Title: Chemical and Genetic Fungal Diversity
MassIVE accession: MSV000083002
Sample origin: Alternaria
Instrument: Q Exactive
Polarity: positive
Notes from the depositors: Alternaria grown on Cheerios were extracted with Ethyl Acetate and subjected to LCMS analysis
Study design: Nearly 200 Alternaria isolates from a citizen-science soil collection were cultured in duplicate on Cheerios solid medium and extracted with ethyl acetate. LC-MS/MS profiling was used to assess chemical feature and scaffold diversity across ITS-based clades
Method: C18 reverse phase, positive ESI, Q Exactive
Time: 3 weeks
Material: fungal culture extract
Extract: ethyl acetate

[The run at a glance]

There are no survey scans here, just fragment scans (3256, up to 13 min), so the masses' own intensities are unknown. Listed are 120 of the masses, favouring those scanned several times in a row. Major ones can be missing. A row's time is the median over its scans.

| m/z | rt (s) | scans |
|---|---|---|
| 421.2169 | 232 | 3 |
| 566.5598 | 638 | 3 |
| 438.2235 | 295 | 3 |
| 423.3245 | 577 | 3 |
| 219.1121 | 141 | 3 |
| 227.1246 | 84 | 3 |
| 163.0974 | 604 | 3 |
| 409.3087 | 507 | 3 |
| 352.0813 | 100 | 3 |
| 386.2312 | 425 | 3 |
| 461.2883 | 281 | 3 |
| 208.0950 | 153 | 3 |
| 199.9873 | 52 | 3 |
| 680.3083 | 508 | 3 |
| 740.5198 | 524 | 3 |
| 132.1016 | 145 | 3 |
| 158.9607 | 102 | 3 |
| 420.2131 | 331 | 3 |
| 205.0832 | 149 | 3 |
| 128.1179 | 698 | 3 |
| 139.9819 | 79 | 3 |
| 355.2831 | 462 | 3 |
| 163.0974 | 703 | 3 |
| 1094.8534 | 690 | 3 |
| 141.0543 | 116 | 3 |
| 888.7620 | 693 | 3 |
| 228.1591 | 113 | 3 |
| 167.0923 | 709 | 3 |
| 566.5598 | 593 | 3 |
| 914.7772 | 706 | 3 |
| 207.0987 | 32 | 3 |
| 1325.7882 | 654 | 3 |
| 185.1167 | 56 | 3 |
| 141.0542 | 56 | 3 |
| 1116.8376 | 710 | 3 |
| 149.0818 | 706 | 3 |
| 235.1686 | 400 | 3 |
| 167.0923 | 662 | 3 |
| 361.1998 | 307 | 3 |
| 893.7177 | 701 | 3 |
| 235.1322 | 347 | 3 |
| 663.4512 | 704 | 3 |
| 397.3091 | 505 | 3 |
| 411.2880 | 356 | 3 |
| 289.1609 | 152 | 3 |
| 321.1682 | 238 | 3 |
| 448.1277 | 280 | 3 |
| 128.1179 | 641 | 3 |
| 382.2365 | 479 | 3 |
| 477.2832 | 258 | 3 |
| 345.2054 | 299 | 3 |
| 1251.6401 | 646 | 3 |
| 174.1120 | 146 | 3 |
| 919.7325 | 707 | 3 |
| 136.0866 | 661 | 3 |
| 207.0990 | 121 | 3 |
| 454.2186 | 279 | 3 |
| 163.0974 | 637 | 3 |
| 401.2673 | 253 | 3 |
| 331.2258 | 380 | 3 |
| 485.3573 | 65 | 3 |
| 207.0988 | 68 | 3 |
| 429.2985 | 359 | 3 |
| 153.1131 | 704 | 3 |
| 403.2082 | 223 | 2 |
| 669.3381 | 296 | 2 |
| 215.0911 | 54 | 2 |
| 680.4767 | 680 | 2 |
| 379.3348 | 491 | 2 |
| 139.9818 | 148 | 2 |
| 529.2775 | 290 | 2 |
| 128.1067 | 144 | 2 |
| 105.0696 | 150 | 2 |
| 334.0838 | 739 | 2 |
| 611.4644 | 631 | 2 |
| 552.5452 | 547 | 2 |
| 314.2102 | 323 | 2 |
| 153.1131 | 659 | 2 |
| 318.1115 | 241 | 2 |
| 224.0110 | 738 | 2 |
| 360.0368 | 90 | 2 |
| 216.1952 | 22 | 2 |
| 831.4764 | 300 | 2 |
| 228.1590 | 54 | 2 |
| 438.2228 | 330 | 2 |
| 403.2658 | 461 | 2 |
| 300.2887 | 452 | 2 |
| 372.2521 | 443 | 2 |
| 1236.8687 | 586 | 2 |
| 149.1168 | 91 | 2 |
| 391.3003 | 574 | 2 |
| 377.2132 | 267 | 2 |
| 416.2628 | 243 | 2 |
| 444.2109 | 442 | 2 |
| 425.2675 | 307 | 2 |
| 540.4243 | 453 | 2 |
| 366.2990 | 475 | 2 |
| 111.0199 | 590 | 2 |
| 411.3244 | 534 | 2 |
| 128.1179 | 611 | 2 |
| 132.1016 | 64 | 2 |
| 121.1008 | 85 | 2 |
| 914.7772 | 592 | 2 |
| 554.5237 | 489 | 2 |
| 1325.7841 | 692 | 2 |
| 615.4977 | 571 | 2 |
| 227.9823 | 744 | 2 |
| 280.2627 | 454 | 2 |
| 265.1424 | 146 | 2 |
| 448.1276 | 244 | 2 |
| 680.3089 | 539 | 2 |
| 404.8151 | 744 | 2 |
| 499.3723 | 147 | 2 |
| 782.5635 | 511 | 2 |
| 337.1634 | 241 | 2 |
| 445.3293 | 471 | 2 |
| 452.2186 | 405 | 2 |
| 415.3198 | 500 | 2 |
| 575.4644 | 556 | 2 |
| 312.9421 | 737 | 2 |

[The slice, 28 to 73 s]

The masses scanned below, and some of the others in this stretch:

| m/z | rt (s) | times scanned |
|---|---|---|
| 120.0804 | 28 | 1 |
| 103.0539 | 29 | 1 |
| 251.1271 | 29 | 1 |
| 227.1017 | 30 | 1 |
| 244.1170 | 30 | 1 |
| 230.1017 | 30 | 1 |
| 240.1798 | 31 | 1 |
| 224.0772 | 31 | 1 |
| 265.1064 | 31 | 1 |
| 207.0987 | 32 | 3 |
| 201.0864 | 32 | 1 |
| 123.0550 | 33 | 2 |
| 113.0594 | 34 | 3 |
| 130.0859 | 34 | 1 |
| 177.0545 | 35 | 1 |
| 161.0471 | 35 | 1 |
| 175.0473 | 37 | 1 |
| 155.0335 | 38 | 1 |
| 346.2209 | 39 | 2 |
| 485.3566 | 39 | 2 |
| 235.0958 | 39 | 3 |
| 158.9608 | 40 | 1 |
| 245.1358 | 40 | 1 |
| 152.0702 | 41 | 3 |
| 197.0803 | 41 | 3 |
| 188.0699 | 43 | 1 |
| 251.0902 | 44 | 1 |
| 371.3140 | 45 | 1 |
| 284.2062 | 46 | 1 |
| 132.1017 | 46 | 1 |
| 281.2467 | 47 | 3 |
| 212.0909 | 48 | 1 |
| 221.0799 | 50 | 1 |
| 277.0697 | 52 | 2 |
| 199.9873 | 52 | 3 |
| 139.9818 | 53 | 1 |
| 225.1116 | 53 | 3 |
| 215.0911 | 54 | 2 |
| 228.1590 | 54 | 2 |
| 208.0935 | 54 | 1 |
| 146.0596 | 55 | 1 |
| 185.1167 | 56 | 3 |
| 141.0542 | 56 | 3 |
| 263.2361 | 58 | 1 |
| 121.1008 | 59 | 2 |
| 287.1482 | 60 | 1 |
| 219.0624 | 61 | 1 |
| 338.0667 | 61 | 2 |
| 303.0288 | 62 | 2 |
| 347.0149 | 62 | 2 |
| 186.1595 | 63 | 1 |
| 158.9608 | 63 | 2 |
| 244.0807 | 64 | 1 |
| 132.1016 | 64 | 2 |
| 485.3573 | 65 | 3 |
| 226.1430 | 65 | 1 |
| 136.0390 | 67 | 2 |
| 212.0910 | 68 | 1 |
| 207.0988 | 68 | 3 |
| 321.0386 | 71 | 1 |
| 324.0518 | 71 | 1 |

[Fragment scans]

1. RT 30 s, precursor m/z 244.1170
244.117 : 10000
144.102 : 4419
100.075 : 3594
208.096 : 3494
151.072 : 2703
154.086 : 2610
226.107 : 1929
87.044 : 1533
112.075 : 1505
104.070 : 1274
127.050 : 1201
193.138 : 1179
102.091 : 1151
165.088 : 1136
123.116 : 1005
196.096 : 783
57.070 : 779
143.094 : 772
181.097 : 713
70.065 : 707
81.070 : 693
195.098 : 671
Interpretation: Composition C11H18NO5+; not identified further. Another ion of the same compound would help confirm this.
Peak formulas, by exact mass:
- 57.070 = C4H9+
- 70.065 = C4H8N+
- 81.070 = C6H9+
- 87.044 = C4H7O2+
- 100.075 = C5H10NO+
- 102.091 = C5H12NO+
- 104.070 = C4H10NO2+
- 112.075 = C6H10NO+
- 123.116 = C9H15+
- 144.102 = C7H14NO2+
- 154.086 = C8H12NO2+
- 196.096 = C10H14NO3+
- 208.096 = C11H14NO3+
- 226.107 = C11H16NO4+
- 244.117 = C11H18NO5+ precursor

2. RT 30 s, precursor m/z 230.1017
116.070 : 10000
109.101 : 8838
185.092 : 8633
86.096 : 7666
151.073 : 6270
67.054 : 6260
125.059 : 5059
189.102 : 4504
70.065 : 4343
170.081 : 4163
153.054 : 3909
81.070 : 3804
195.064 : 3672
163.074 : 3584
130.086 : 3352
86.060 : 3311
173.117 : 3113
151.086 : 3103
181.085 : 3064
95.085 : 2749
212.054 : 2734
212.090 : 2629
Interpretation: Composition C10H16NO5+; not identified further.
Peak formulas, by exact mass:
- 67.054 = C5H7+
- 70.065 = C4H8N+
- 81.070 = C6H9+
- 86.060 = C4H8NO+
- 86.096 = C5H12N+
- 95.085 = C7H11+
- 109.101 = C8H13+
- 116.070 = C5H10NO2+
- 125.059 = C7H9O2+
- 130.086 = C6H12NO2+
- 153.054 = C8H9O3+
- 170.081 = C8H12NO3+
- 195.064 = C10H11O4+

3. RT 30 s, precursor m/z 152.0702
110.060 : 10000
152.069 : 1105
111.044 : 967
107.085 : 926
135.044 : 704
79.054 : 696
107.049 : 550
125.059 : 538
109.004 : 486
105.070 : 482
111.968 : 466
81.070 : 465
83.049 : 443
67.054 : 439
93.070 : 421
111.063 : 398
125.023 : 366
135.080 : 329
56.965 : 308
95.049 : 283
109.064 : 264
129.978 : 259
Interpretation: Composition C8H10NO2+; not identified further.
Peak formulas, by exact mass:
- 67.054 = C5H7+
- 79.054 = C6H7+
- 81.070 = C6H9+
- 83.049 = C5H7O+
- 93.070 = C7H9+
- 107.049 = C7H7O+
- 110.060 = C6H8NO+
- 111.044 = C6H7O2+
- 125.059 = C7H9O2+
- 135.044 = C8H7O2+
- 152.069 = C8H10NO2+ precursor

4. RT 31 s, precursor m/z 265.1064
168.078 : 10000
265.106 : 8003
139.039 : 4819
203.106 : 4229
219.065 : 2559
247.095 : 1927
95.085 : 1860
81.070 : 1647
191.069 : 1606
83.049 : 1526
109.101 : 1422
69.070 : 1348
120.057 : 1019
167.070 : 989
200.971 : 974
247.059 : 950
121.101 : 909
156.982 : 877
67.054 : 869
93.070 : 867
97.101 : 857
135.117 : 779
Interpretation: Composition C14H17O5+; not identified further.
Peak formulas, by exact mass:
- 67.054 = C5H7+
- 69.070 = C5H9+
- 81.070 = C6H9+
- 83.049 = C5H7O+
- 93.070 = C7H9+
- 95.085 = C7H11+
- 97.101 = C7H13+
- 109.101 = C8H13+
- 120.057 = C8H8O+•
- 135.117 = C10H15+
- 139.039 = C7H7O3+
- 167.070 = C9H11O3+
- 168.078 = C9H12O3+•
- 191.069 = C11H11O3+
- 203.106 = C13H15O2+
- 219.065 = C12H11O4+
- 247.095 = C14H15O4+
- 265.106 = C14H17O5+ precursor

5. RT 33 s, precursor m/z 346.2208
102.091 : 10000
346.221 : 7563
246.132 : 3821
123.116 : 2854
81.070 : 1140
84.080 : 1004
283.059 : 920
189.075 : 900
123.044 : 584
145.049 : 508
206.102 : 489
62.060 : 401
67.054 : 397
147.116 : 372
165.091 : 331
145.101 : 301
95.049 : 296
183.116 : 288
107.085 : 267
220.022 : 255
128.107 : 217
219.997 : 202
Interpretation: Ion C17H32NO6+, likely [M+H]+ of C17H31NO6; structure open.
Ranked candidates for C17H31NO6 [M+H]+:
- CC1(C)CC(O)CC(C)(C)N1CCOC(=O)CCC(=O)OCCO (in silico) (0.16)
- COC(=O)CC(OCCN1C(C)(C)CC(O)CC1(C)C)C(=O)OC (0.03)
- not listed (0.81)
Peak formulas, by exact mass:
- 62.060 = C2H8NO+
- 81.070 = C6H9+
- 84.080 = C5H10N+
- 102.091 = C5H12NO+
- 123.044 = C7H7O2+
- 123.116 = C9H15+
- 145.049 = C6H9O4+
- 189.075 = C8H13O5+
- 206.102 = C8H16NO5+
- 246.132 = C11H20NO5+
- 346.221 = C17H32NO6+ precursor

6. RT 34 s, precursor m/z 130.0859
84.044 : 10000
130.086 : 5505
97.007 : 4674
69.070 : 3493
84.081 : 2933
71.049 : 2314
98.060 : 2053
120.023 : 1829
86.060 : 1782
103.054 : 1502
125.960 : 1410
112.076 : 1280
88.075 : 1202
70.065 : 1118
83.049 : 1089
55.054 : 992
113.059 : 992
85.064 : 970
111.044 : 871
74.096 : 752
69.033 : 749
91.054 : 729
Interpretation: Composition C6H12NO2+; not identified further.
Peak formulas, by exact mass:
- 55.054 = C4H7+
- 69.033 = C4H5O+
- 69.070 = C5H9+
- 70.065 = C4H8N+
- 71.049 = C4H7O+
- 74.096 = C4H12N+
- 83.049 = C5H7O+
- 84.044 = C4H6NO+
- 84.081 = C5H10N+
- 85.064 = C5H9O+
- 86.060 = C4H8NO+
- 88.075 = C4H10NO+
- 98.060 = C5H8NO+
- 112.076 = C6H10NO+
- 113.059 = C6H9O2+
- 130.086 = C6H12NO2+ precursor

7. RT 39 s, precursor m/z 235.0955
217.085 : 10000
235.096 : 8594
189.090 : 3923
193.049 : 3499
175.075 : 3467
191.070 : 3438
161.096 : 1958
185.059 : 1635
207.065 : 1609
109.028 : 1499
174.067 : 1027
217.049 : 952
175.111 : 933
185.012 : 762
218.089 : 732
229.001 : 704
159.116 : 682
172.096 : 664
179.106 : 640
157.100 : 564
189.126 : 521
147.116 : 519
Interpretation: Ion C13H15O4+, likely [M+H]+ of C13H14O4; structure open.
Peak formulas, by exact mass:
- 109.028 = C6H5O2+
- 147.116 = C11H15+
- 157.100 = C12H13+
- 161.096 = C11H13O+
- 174.067 = C11H10O2+•
- 175.075 = C11H11O2+
- 179.106 = C11H15O2+
- 185.059 = C12H9O2+
- 189.090 = C12H13O2+
- 191.070 = C11H11O3+
- 193.049 = C10H9O4+
- 207.065 = C11H11O4+
- 217.085 = C13H13O3+
- 235.096 = C13H15O4+ precursor

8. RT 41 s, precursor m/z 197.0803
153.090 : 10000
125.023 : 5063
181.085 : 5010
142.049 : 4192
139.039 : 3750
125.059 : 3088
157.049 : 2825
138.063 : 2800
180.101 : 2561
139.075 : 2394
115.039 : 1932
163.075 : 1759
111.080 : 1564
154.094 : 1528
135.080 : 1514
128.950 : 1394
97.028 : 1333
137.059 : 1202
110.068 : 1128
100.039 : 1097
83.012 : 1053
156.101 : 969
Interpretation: Composition C10H13O4+; not identified further.
Peak formulas, by exact mass:
- 83.012 = C4H3O2+
- 97.028 = C5H5O2+
- 111.080 = C7H11O+
- 115.039 = C5H7O3+
- 125.023 = C6H5O3+
- 125.059 = C7H9O2+
- 135.080 = C9H11O+
- 137.059 = C8H9O2+
- 139.039 = C7H7O3+
- 139.075 = C8H11O2+
- 153.090 = C9H13O2+
- 157.049 = C7H9O4+

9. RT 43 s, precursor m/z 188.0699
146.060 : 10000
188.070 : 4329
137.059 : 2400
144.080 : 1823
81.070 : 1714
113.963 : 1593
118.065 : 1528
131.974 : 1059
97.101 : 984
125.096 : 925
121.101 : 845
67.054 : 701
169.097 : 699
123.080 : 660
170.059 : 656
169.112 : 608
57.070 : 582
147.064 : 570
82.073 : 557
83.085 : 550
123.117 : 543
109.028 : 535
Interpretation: Composition C11H10NO2+; not identified further.
Peak formulas, by exact mass:
- 67.054 = C5H7+
- 109.028 = C6H5O2+
- 118.065 = C8H8N+
- 144.080 = C10H10N+
- 146.060 = C9H8NO+
- 170.059 = C11H8NO+
- 188.070 = C11H10NO2+ precursor

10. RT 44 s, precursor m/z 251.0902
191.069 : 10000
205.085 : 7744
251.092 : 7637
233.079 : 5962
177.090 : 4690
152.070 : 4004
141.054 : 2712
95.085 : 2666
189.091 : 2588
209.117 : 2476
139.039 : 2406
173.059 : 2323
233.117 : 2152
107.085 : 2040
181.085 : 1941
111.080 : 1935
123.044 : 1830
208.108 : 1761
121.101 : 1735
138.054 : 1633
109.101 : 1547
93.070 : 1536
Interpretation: Composition C13H15O5+; not identified further.
Ranked candidates for C13H14O5 [M+H]+:
- Citrinin, CC1=C2C(=COC(C)C2C)C(O)=C(C(=O)O)C1=O (0.10)
- not listed (0.90)
Peak formulas, by exact mass:
- 93.070 = C7H9+
- 95.085 = C7H11+
- 107.085 = C8H11+
- 111.080 = C7H11O+
- 123.044 = C7H7O2+
- 139.039 = C7H7O3+
- 141.054 = C7H9O3+
- 173.059 = C11H9O2+
- 177.090 = C11H13O2+
- 181.085 = C10H13O3+
- 189.091 = C12H13O2+
- 191.069 = C11H11O3+
- 205.085 = C12H13O3+
- 233.079 = C13H13O4+
- 251.092 = C13H15O5+ precursor

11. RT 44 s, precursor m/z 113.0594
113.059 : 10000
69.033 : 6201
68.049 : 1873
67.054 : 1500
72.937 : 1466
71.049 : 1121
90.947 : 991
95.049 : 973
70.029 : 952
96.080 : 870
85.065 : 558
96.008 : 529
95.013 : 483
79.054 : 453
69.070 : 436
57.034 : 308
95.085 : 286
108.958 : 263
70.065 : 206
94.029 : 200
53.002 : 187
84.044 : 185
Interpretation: Composition C6H9O2+; not identified further.
Ranked candidates for C6H10O3 [M+H-H2O]+:
- (Hydroxyethyl)methacrylate, C=C(C)C(=O)OCCO (0.14)
- not listed (0.86)
Peak formulas, by exact mass:
- 57.034 = C3H5O+
- 67.054 = C5H7+
- 69.033 = C4H5O+
- 69.070 = C5H9+
- 71.049 = C4H7O+
- 85.065 = C5H9O+
- 95.049 = C6H7O+
- 113.059 = C6H9O2+ precursor

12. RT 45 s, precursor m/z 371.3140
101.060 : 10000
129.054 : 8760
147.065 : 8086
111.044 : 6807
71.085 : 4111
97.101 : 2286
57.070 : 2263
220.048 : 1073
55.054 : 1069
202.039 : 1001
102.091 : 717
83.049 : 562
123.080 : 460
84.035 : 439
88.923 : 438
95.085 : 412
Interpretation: C22H42O4, seen as [M+H]+. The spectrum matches Di(2-ethylhexyl) adipate, CCCCC(CC)COC(=O)CCCCC(=O)OCC(CC)CCCC (MSI level 2).
Peak formulas, by exact mass:
- 55.054 = C4H7+
- 57.070 = C4H9+ (*CCCC)
- 71.085 = C5H11+
- 83.049 = C5H7O+
- 101.060 = C5H9O2+
- 111.044 = C6H7O2+
- 129.054 = C6H9O3+
- 147.065 = C6H11O4+

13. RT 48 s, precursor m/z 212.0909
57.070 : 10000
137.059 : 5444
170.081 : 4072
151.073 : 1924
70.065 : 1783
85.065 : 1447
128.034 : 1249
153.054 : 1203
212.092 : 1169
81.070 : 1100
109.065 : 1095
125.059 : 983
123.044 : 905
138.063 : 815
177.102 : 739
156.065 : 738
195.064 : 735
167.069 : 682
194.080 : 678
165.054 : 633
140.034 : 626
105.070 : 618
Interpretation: Composition C10H14NO4+; not identified further.
Peak formulas, by exact mass:
- 57.070 = C4H9+
- 70.065 = C4H8N+
- 81.070 = C6H9+
- 85.065 = C5H9O+
- 105.070 = C8H9+
- 109.065 = C7H9O+
- 123.044 = C7H7O2+
- 125.059 = C7H9O2+
- 128.034 = C5H6NO3+
- 137.059 = C8H9O2+
- 140.034 = C6H6NO3+
- 153.054 = C8H9O3+
- 156.065 = C7H10NO3+
- 165.054 = C9H9O3+
- 167.069 = C9H11O3+
- 170.081 = C8H12NO3+
- 194.080 = C10H12NO3+
- 195.064 = C10H11O4+
- 212.092 = C10H14NO4+ precursor

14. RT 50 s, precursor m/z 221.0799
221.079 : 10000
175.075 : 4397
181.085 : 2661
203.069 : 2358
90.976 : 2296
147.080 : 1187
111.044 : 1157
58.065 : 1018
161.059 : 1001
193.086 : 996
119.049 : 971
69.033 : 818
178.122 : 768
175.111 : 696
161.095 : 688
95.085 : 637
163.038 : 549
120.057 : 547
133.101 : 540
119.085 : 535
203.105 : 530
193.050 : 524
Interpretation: Composition C12H13O4+; not identified further.
Peak formulas, by exact mass:
- 69.033 = C4H5O+
- 111.044 = C6H7O2+
- 119.049 = C8H7O+
- 119.085 = C9H11+
- 120.057 = C8H8O+•
- 133.101 = C10H13+
- 147.080 = C10H11O+
- 161.059 = C10H9O2+
- 163.038 = C9H7O3+
- 175.075 = C11H11O2+
- 193.050 = C10H9O4+
- 193.086 = C11H13O3+
- 203.069 = C12H11O3+
- 221.079 = C12H13O4+ precursor

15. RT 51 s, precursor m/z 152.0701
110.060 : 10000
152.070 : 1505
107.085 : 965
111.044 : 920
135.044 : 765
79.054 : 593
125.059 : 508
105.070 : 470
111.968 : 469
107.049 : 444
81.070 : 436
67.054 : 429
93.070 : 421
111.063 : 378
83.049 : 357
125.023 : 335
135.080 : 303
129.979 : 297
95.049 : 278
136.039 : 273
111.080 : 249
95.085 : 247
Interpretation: Composition C8H10NO2+; not identified further.
Peak formulas, by exact mass:
- 67.054 = C5H7+
- 79.054 = C6H7+
- 81.070 = C6H9+
- 93.070 = C7H9+
- 107.049 = C7H7O+
- 110.060 = C6H8NO+
- 111.044 = C6H7O2+
- 125.059 = C7H9O2+
- 135.044 = C8H7O2+
- 152.070 = C8H10NO2+ precursor

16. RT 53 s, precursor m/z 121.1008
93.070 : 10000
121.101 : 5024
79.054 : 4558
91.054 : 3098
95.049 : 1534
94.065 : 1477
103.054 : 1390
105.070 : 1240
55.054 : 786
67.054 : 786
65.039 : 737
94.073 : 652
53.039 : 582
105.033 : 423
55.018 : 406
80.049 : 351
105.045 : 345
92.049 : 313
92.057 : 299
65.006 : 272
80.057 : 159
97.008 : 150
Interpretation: Composition C9H13+; not identified further.
Peak formulas, by exact mass:
- 53.039 = C4H5+
- 55.054 = C4H7+
- 65.039 = C5H5+
- 67.054 = C5H7+
- 79.054 = C6H7+
- 91.054 = C7H7+
- 93.070 = C7H9+
- 105.070 = C8H9+

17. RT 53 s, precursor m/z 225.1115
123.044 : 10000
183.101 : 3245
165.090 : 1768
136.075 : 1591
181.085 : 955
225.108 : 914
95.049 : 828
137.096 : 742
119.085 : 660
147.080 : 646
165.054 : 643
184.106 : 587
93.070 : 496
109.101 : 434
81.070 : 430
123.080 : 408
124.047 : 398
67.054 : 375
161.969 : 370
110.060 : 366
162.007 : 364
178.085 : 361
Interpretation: Ion C12H17O4+, likely [M+H]+ of C12H16O4; structure open.
Peak formulas, by exact mass:
- 81.070 = C6H9+
- 93.070 = C7H9+
- 95.049 = C6H7O+
- 109.101 = C8H13+
- 119.085 = C9H11+
- 123.044 = C7H7O2+
- 123.080 = C8H11O+
- 137.096 = C9H13O+
- 147.080 = C10H11O+
- 165.054 = C9H9O3+
- 165.090 = C10H13O2+
- 181.085 = C10H13O3+
- 183.101 = C10H15O3+

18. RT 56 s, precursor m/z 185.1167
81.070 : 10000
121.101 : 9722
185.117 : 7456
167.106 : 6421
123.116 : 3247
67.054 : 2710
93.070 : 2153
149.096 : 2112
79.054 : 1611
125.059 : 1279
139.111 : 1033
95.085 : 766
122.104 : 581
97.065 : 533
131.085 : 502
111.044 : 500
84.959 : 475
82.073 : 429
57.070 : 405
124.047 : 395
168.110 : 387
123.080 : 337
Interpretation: Ion C10H17O3+, likely [M+H]+ of C10H16O3; structure open.
Peak formulas, by exact mass:
- 57.070 = C4H9+
- 67.054 = C5H7+
- 79.054 = C6H7+
- 81.070 = C6H9+
- 93.070 = C7H9+
- 95.085 = C7H11+
- 97.065 = C6H9O+
- 111.044 = C6H7O2+
- 123.116 = C9H15+
- 125.059 = C7H9O2+
- 131.085 = C10H11+
- 139.111 = C9H15O+
- 149.096 = C10H13O+
- 167.106 = C10H15O2+
- 185.117 = C10H17O3+ precursor

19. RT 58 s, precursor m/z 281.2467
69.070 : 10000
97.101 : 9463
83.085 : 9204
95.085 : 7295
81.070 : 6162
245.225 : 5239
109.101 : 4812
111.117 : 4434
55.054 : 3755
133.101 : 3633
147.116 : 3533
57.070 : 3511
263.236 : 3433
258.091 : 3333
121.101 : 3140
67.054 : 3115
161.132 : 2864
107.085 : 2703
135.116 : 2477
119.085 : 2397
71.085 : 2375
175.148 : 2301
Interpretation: Composition C18H33O2+; not identified further.
Peak formulas, by exact mass:
- 55.054 = C4H7+
- 57.070 = C4H9+
- 67.054 = C5H7+
- 69.070 = C5H9+
- 71.085 = C5H11+
- 81.070 = C6H9+
- 83.085 = C6H11+
- 95.085 = C7H11+
- 97.101 = C7H13+
- 107.085 = C8H11+
- 109.101 = C8H13+
- 111.117 = C8H15+
- 119.085 = C9H11+
- 133.101 = C10H13+
- 135.116 = C10H15+
- 147.116 = C11H15+
- 245.225 = C18H29+
- 263.236 = C18H31O+

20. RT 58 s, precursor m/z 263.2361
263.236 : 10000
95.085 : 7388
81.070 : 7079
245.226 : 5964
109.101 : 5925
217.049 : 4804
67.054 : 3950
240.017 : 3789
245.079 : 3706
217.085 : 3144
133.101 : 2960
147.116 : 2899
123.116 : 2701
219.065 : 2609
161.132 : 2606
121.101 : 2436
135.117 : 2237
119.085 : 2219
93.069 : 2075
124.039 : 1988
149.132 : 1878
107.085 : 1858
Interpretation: Composition C18H31O+; not identified further.
Peak formulas, by exact mass:
- 67.054 = C5H7+
- 81.070 = C6H9+
- 93.069 = C7H9+
- 95.085 = C7H11+
- 107.085 = C8H11+
- 109.101 = C8H13+
- 119.085 = C9H11+
- 123.116 = C9H15+
- 133.101 = C10H13+
- 135.117 = C10H15+
- 147.116 = C11H15+
- 149.132 = C11H17+
- 161.132 = C12H17+
- 245.226 = C18H29+
- 263.236 = C18H31O+ precursor

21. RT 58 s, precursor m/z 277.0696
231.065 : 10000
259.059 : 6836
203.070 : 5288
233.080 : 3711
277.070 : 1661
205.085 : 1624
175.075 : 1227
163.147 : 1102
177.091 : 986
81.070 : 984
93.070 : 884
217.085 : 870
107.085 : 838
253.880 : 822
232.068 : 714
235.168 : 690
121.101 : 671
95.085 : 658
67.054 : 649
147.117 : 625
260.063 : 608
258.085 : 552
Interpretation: Ion C14H13O6+, likely [M+H]+ of C14H12O6; structure open.
Peak formulas, by exact mass:
- 67.054 = C5H7+
- 81.070 = C6H9+
- 93.070 = C7H9+
- 175.075 = C11H11O2+
- 177.091 = C11H13O2+
- 203.070 = C12H11O3+
- 205.085 = C12H13O3+
- 231.065 = C13H11O4+
- 233.080 = C13H13O4+
- 259.059 = C14H11O5+
- 277.070 = C14H13O6+ precursor

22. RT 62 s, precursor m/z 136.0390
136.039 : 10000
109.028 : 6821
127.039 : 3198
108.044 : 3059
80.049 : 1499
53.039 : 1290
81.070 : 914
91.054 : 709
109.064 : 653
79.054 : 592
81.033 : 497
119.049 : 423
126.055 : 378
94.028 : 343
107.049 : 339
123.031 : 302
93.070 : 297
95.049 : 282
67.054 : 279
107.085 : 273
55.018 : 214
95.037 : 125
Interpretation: Composition C7H6NO2+; not identified further.
Peak formulas, by exact mass:
- 53.039 = C4H5+
- 80.049 = C5H6N+
- 81.033 = C5H5O+
- 94.028 = C5H4NO+
- 108.044 = C6H6NO+
- 109.028 = C6H5O2+
- 136.039 = C7H6NO2+ precursor

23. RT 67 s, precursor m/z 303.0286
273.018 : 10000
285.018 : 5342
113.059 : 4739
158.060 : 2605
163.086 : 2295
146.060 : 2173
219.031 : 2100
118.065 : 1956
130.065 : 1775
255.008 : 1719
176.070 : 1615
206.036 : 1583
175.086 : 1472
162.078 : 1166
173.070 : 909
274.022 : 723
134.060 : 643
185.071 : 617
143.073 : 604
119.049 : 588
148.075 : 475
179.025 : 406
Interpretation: Ion C12H13Cl2N2O3+, likely [M+H]+ of C12H12Cl2N2O3; structure open.
Peak formulas, by exact mass:
- 113.059 = C6H9O2+
- 118.065 = C8H8N+
- 119.049 = C8H7O+
- 130.065 = C9H8N+
- 134.060 = C8H8NO+
- 146.060 = C9H8NO+
- 148.075 = C9H10NO+
- 158.060 = C10H8NO+
- 162.078 = C9H10N2O+•
- 163.086 = C9H11N2O+
- 173.070 = C10H9N2O+
- 175.086 = C10H11N2O+
- 176.070 = C10H10NO2+
- 179.025 = C10H8ClO+
- 185.071 = C11H9N2O+
- 206.036 = C11H9ClNO+
- 219.031 = C11H8ClN2O+
- 255.008 = C11H9Cl2N2O+
- 273.018 = C11H11Cl2N2O2+
- 285.018 = C12H11Cl2N2O2+

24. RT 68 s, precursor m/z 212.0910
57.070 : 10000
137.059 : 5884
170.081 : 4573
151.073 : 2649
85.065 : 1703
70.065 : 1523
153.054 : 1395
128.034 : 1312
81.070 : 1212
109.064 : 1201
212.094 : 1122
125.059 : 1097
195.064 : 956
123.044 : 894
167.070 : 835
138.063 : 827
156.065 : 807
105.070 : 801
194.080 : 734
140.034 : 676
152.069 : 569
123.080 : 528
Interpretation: Composition C10H14NO4+; not identified further.
Peak formulas, by exact mass:
- 57.070 = C4H9+
- 70.065 = C4H8N+
- 81.070 = C6H9+
- 85.065 = C5H9O+
- 105.070 = C8H9+
- 109.064 = C7H9O+
- 123.044 = C7H7O2+
- 123.080 = C8H11O+
- 125.059 = C7H9O2+
- 128.034 = C5H6NO3+
- 137.059 = C8H9O2+
- 140.034 = C6H6NO3+
- 152.069 = C8H10NO2+
- 153.054 = C8H9O3+
- 156.065 = C7H10NO3+
- 167.070 = C9H11O3+
- 170.081 = C8H12NO3+
- 194.080 = C10H12NO3+
- 195.064 = C10H11O4+

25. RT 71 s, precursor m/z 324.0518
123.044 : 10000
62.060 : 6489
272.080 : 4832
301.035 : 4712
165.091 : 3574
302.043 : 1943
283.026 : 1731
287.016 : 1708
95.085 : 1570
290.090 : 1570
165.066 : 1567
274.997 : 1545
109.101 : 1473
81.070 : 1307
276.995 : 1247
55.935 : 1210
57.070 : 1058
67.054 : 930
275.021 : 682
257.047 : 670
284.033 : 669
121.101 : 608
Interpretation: Small ions: 123.044 C7H7O2+, 109.101 C8H13+, 95.085 C7H11+, 81.070 C6H9+, 67.054 C5H7+, 62.060 C2H8NO+, 57.070 C4H9+. Formula candidates: C17H11ClN3O2+ 0.12. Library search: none.

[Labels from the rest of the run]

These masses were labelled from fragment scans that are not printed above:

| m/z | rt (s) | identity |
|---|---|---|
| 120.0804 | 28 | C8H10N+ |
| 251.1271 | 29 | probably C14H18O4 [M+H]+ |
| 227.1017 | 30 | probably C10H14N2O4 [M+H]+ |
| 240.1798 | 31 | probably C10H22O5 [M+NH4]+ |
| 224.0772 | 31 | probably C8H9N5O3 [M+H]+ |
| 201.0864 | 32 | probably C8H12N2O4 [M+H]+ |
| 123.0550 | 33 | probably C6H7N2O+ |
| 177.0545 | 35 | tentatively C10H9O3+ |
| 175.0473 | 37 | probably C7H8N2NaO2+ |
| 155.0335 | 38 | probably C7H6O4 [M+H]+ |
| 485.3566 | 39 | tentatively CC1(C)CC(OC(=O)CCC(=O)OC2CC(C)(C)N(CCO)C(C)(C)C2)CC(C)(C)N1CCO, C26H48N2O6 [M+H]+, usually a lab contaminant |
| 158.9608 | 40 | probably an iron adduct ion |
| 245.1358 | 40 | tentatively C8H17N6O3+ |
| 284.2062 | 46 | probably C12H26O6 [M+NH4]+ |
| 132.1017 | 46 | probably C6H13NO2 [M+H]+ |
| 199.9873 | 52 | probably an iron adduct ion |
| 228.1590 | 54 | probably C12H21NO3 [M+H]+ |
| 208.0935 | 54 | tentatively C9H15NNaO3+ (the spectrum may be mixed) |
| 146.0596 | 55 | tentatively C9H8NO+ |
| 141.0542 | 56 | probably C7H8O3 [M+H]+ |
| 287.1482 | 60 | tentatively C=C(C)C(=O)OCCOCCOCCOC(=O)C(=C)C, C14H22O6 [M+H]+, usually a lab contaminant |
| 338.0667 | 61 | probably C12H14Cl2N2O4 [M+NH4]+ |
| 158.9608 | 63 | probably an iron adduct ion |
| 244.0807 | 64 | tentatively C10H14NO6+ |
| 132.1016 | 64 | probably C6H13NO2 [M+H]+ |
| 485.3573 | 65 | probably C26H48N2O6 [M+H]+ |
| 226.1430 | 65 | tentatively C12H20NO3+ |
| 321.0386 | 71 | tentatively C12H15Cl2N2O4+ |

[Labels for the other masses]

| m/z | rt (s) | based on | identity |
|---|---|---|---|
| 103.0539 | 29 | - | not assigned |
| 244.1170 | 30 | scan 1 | probably C11H18NO5+ |
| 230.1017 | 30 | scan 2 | C10H16NO5+ |
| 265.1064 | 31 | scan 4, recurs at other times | C14H17O5+ (perhaps background, or a peak's tail) |
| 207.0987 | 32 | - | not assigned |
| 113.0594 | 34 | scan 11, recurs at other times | C6H9O2+ (perhaps background, or a peak's tail) |
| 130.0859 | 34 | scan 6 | C6H12NO2+ |
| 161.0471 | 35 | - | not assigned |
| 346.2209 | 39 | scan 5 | probably C17H31NO6 [M+H]+ |
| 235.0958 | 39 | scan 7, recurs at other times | probably C13H14O4 [M+H]+ (perhaps background, or a peak's tail) |
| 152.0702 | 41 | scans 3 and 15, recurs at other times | C8H10NO2+ (perhaps background, or a peak's tail) |
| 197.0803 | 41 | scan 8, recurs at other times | C10H13O4+ (perhaps background, or a peak's tail) |
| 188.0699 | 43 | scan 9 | C11H10NO2+ |
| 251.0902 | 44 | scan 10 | C13H15O5+ |
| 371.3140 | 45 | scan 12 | putatively Di(2-ethylhexyl) adipate, C22H42O4 [M+H]+, usually a lab contaminant |
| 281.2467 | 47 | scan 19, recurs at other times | C18H33O2+ (perhaps background, or a peak's tail) |
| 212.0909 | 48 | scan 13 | C10H14NO4+ |
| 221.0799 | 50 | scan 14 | C12H13O4+ |
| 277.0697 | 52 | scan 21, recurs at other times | probably C14H12O6 [M+H]+ (perhaps background, or a peak's tail) |
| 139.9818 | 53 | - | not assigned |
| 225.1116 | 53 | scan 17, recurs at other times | probably C12H16O4 [M+H]+ (perhaps background, or a peak's tail) |
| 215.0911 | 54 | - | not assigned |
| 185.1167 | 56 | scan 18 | probably C10H16O3 [M+H]+ |
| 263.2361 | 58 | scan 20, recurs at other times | C18H31O+ (perhaps background, or a peak's tail) |
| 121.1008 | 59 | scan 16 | C9H13+ |
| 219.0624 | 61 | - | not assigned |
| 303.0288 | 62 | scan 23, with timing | probably [M+H-H2O]+ of the molecule that gives 338.0667 (C12H14Cl2N2O4) |
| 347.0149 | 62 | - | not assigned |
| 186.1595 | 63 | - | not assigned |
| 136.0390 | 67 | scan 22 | C7H6NO2+ |
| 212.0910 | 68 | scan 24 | C10H14NO4+ |
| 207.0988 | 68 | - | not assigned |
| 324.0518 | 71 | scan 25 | not assigned |

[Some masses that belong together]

- At 61 s, 2 masses probably come from one molecule, C12H14Cl2N2O4: 338.0667 [M+NH4]+ and 303.0288 [M+H-H2O]+.